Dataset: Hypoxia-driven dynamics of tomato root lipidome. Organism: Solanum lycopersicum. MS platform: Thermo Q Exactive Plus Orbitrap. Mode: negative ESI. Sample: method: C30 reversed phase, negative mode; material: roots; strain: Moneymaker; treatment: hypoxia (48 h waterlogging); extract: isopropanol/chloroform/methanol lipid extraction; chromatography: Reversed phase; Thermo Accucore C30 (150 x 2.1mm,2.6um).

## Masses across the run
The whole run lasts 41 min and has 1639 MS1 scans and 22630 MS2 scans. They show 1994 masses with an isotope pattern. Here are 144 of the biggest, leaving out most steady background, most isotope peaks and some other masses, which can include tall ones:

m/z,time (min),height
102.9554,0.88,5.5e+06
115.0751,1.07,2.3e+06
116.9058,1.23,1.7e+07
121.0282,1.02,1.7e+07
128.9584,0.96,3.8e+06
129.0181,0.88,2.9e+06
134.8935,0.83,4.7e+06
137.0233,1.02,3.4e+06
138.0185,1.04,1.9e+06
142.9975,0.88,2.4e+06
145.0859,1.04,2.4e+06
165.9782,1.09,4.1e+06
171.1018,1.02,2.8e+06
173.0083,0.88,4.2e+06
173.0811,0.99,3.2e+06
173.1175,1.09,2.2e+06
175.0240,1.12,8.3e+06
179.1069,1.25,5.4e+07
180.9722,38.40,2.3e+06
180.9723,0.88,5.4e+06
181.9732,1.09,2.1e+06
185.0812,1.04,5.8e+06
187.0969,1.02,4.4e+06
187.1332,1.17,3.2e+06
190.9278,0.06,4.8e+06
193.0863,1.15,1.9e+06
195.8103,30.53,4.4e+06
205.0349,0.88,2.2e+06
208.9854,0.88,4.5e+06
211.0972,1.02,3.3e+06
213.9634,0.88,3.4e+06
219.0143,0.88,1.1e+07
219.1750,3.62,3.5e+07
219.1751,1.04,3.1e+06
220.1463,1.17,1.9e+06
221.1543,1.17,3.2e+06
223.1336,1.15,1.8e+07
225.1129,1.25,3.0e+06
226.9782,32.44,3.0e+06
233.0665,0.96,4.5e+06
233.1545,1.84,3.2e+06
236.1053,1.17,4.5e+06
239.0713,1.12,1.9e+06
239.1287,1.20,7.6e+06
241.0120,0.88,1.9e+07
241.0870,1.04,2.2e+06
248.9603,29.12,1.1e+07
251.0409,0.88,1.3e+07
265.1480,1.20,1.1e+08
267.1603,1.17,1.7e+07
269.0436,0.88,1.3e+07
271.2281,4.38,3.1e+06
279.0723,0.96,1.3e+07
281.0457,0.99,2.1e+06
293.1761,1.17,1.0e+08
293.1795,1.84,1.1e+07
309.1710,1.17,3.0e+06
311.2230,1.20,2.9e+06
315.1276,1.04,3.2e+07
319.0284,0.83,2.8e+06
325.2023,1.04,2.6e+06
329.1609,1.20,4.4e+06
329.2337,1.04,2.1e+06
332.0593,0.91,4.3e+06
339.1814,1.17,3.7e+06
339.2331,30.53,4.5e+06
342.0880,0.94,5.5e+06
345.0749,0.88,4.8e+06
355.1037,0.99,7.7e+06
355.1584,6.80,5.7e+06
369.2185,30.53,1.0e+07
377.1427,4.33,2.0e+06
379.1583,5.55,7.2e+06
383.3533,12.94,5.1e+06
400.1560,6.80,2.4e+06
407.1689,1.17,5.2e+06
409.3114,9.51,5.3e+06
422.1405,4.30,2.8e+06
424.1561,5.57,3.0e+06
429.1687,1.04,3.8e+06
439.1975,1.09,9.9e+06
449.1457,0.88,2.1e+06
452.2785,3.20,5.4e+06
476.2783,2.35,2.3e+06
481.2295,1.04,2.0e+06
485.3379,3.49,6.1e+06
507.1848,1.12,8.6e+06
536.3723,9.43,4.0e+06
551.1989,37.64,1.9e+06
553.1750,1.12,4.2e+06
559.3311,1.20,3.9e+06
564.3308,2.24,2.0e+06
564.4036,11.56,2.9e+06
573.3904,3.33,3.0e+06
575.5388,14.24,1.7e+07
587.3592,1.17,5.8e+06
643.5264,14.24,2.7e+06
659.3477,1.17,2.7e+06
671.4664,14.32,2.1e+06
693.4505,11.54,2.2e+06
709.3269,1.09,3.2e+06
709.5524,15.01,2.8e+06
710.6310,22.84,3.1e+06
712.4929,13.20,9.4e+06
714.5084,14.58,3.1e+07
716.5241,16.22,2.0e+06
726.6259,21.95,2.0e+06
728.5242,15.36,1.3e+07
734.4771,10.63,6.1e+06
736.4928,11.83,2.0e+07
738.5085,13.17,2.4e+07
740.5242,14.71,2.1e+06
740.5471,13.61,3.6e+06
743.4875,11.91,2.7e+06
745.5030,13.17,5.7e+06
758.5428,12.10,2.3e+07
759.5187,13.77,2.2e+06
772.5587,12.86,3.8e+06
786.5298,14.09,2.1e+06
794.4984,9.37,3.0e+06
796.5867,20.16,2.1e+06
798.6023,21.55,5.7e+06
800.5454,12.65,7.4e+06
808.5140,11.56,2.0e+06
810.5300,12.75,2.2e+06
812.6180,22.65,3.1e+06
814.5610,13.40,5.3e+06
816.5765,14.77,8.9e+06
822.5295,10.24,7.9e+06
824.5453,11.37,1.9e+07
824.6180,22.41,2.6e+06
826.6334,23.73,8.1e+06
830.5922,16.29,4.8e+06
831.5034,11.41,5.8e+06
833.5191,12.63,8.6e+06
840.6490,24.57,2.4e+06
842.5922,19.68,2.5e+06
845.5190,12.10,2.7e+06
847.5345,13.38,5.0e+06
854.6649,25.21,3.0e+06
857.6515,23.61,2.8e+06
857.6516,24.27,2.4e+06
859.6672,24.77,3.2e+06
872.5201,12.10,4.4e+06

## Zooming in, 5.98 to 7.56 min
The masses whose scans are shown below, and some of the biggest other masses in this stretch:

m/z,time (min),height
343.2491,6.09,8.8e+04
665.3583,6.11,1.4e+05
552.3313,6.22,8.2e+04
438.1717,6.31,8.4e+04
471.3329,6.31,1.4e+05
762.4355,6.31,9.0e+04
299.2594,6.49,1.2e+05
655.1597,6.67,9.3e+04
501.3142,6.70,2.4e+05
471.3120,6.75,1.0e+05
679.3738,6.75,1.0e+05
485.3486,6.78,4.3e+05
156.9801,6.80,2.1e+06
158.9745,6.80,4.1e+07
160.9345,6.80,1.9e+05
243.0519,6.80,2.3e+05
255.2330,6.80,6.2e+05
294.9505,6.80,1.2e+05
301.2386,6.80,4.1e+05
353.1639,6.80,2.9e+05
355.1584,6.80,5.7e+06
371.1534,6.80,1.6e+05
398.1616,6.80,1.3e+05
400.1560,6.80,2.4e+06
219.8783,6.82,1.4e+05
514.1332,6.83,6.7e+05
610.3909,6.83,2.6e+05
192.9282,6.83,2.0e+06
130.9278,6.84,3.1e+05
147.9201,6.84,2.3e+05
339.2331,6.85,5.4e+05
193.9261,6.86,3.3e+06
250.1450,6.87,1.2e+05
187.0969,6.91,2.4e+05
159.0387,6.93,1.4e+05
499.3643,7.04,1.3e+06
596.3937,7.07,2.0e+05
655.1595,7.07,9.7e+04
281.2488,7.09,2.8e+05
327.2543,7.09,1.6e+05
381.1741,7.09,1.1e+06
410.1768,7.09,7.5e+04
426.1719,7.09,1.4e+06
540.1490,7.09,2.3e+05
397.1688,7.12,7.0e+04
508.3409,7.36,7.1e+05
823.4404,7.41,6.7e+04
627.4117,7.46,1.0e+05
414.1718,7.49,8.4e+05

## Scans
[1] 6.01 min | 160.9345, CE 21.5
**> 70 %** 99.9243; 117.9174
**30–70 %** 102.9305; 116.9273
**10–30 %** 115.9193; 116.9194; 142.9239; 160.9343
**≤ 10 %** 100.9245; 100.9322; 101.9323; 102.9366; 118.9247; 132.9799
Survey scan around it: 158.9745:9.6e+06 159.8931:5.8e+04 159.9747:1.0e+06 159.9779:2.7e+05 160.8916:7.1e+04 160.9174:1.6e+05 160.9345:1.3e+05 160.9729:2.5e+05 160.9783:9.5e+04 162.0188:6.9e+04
Likely inorganic or metal-containing ion. Estimated probability 0.80. The spectrum may be mixed.

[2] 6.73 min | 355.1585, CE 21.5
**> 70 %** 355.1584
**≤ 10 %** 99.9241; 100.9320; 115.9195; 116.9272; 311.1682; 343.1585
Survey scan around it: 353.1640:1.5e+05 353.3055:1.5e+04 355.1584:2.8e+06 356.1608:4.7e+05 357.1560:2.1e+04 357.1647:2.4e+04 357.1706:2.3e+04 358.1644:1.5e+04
Reads as iron adduct ion (FeC17H31O4-). Estimated probability 0.54.

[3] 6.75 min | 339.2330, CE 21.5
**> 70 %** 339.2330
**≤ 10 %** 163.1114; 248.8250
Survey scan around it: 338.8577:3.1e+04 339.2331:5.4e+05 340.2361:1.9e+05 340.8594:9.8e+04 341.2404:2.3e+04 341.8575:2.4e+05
Ion formula C23H31O2-; adduct and structure open.

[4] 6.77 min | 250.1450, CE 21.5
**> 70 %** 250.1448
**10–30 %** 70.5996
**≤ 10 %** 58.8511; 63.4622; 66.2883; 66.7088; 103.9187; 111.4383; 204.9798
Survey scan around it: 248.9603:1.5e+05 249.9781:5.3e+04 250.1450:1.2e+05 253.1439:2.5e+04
Likely inorganic or metal-containing ion. This scan alone may not settle the call. Estimated probability 0.78.

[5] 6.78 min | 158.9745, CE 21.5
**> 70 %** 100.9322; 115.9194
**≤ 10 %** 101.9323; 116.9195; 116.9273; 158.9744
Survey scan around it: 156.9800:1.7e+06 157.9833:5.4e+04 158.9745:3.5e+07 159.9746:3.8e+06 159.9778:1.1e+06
Likely inorganic or metal-containing ion. Estimated probability 0.80.

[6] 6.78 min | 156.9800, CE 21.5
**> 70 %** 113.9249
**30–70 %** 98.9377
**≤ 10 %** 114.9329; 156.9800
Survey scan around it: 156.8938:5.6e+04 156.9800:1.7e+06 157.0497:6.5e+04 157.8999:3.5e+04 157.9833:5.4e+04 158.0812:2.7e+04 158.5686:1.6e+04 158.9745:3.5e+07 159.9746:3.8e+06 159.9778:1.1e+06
Likely inorganic or metal-containing ion. Estimated probability 0.80.

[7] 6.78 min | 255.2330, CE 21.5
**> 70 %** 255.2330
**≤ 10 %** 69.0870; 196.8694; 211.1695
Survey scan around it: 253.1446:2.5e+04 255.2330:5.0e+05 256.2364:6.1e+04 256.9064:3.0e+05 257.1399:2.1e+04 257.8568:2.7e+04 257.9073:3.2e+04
Tentative composition C16H31O2-.

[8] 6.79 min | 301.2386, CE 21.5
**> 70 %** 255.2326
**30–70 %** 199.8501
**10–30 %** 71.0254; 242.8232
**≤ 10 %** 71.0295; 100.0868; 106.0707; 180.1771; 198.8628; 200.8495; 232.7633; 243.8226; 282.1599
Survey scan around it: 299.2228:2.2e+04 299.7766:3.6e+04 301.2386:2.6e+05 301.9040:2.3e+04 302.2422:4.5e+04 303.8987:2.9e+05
Ion formula C17H33O4-; adduct and structure open. Estimated probability 1.00.
Peak formulas, by exact mass: m/z 255.2326 C16H31O2- (CH2O2 lost)

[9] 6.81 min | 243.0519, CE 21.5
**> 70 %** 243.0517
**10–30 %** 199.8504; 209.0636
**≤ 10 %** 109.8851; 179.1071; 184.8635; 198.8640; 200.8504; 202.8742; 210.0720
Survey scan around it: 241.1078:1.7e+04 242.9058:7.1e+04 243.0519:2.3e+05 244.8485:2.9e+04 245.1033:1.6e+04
Tentative composition C11H15O2S2-.

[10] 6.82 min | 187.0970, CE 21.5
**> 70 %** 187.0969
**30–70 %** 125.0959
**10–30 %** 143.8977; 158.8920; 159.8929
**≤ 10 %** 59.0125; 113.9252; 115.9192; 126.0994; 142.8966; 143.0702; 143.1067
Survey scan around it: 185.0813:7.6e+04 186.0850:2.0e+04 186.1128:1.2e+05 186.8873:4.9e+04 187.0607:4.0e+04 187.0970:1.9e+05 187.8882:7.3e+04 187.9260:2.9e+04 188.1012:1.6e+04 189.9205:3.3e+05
Likely inorganic or metal-containing ion. This scan alone may not settle the call. Estimated probability 0.78.

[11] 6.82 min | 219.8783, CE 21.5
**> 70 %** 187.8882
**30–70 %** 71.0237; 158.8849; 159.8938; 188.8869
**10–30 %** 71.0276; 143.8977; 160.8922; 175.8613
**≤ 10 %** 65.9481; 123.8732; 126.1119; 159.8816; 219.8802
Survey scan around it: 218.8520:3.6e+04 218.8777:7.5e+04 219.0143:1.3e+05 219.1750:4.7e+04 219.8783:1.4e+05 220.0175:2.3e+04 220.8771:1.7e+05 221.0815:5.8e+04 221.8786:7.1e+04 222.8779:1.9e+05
Likely inorganic or metal-containing ion. Estimated probability 0.80.

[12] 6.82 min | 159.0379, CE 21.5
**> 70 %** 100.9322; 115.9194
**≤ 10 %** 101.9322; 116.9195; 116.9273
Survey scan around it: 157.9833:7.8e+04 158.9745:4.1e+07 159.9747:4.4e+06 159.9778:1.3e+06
Likely inorganic or metal-containing ion. Estimated probability 0.80. The spectrum may be mixed.

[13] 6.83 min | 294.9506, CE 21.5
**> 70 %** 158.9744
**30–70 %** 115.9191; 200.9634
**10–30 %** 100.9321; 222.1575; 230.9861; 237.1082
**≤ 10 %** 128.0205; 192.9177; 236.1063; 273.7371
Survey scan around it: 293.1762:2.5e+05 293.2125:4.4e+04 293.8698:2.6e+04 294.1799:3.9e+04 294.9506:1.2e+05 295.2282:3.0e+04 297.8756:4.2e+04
Likely inorganic or metal-containing ion. Estimated probability 0.80.

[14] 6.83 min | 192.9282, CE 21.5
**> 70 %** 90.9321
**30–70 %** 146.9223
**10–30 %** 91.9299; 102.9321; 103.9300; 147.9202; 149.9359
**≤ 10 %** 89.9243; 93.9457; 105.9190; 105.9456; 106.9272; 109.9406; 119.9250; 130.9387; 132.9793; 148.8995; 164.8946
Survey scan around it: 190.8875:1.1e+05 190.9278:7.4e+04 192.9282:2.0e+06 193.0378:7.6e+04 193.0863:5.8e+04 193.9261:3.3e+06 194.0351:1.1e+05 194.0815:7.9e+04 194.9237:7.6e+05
Likely inorganic or metal-containing ion. Estimated probability 0.80.

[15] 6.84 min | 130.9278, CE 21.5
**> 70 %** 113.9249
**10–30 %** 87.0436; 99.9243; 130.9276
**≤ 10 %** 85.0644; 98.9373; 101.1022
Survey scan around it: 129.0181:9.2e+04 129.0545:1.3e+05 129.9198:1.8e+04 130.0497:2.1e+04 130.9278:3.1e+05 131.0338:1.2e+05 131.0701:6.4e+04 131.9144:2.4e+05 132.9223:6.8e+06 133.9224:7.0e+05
Likely inorganic or metal-containing ion. Estimated probability 0.80.

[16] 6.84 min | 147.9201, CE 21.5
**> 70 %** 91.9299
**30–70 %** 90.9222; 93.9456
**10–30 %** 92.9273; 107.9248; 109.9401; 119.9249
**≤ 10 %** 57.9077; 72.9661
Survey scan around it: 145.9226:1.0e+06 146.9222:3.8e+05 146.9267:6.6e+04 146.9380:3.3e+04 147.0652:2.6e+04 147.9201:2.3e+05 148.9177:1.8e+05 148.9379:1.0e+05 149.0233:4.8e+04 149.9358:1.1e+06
Likely inorganic or metal-containing ion. Estimated probability 0.80.

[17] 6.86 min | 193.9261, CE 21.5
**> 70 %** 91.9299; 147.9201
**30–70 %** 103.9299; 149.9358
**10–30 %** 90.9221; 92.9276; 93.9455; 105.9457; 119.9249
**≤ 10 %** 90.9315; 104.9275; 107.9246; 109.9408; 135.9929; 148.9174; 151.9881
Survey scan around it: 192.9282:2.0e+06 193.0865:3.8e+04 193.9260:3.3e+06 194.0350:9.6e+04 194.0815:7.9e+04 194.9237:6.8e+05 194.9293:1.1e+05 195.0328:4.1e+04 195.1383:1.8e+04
Likely inorganic or metal-containing ion. Estimated probability 0.80.

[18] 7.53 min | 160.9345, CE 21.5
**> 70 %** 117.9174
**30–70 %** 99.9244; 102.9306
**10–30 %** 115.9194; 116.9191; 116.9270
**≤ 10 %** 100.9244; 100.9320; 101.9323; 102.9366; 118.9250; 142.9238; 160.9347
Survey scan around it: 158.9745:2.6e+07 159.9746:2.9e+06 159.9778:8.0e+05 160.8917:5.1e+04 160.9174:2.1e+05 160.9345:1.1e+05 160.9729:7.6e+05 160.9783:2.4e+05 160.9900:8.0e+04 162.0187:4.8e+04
Likely inorganic or metal-containing ion. Estimated probability 0.80. The spectrum may be mixed.

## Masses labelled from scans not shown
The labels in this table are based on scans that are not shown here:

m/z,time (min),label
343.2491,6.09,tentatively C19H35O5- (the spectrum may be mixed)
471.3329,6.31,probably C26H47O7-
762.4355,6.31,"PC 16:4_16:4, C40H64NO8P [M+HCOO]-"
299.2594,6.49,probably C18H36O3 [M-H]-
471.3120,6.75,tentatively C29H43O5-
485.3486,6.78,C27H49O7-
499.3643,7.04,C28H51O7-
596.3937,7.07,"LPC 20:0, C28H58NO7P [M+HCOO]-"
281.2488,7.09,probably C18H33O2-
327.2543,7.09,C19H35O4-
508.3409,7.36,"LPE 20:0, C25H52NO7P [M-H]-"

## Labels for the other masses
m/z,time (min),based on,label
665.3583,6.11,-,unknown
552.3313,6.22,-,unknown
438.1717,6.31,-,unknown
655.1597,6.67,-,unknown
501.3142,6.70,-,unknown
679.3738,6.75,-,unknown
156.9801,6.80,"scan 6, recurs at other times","probably an inorganic or metal-containing ion (perhaps background, or a peak's tail)"
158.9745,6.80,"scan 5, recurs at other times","probably an inorganic or metal-containing ion (perhaps background, or a peak's tail)"
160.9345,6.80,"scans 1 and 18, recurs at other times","probably an inorganic or metal-containing ion (perhaps background, or a peak's tail)"
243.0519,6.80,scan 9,tentatively C11H15O2S2-
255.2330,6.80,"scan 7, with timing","C16H31O2-, probably an in-source fragment of the molecule that gives 301.2386 (C17H33O4-)"
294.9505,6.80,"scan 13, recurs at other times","probably an inorganic or metal-containing ion (perhaps background, or a peak's tail)"
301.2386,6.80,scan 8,C17H33O4-
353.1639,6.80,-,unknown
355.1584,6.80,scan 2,probably an iron adduct ion
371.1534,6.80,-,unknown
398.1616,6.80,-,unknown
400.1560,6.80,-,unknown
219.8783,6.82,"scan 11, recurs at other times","probably an inorganic or metal-containing ion (perhaps background, or a peak's tail)"
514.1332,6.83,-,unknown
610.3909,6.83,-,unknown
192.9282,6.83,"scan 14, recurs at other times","probably an inorganic or metal-containing ion (perhaps background, or a peak's tail)"
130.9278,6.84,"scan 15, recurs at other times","probably an inorganic or metal-containing ion (perhaps background, or a peak's tail)"
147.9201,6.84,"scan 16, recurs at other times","probably an inorganic or metal-containing ion (perhaps background, or a peak's tail)"
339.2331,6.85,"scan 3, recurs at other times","probably C23H31O2- (perhaps background, or a peak's tail)"
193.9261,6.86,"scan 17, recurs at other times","probably an inorganic or metal-containing ion (perhaps background, or a peak's tail)"
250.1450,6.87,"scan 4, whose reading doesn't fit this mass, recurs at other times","unknown (perhaps background, or a peak's tail)"
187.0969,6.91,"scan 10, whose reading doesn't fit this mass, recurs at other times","unknown (perhaps background, or a peak's tail)"
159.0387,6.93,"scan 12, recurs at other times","probably an inorganic or metal-containing ion (perhaps background, or a peak's tail)"
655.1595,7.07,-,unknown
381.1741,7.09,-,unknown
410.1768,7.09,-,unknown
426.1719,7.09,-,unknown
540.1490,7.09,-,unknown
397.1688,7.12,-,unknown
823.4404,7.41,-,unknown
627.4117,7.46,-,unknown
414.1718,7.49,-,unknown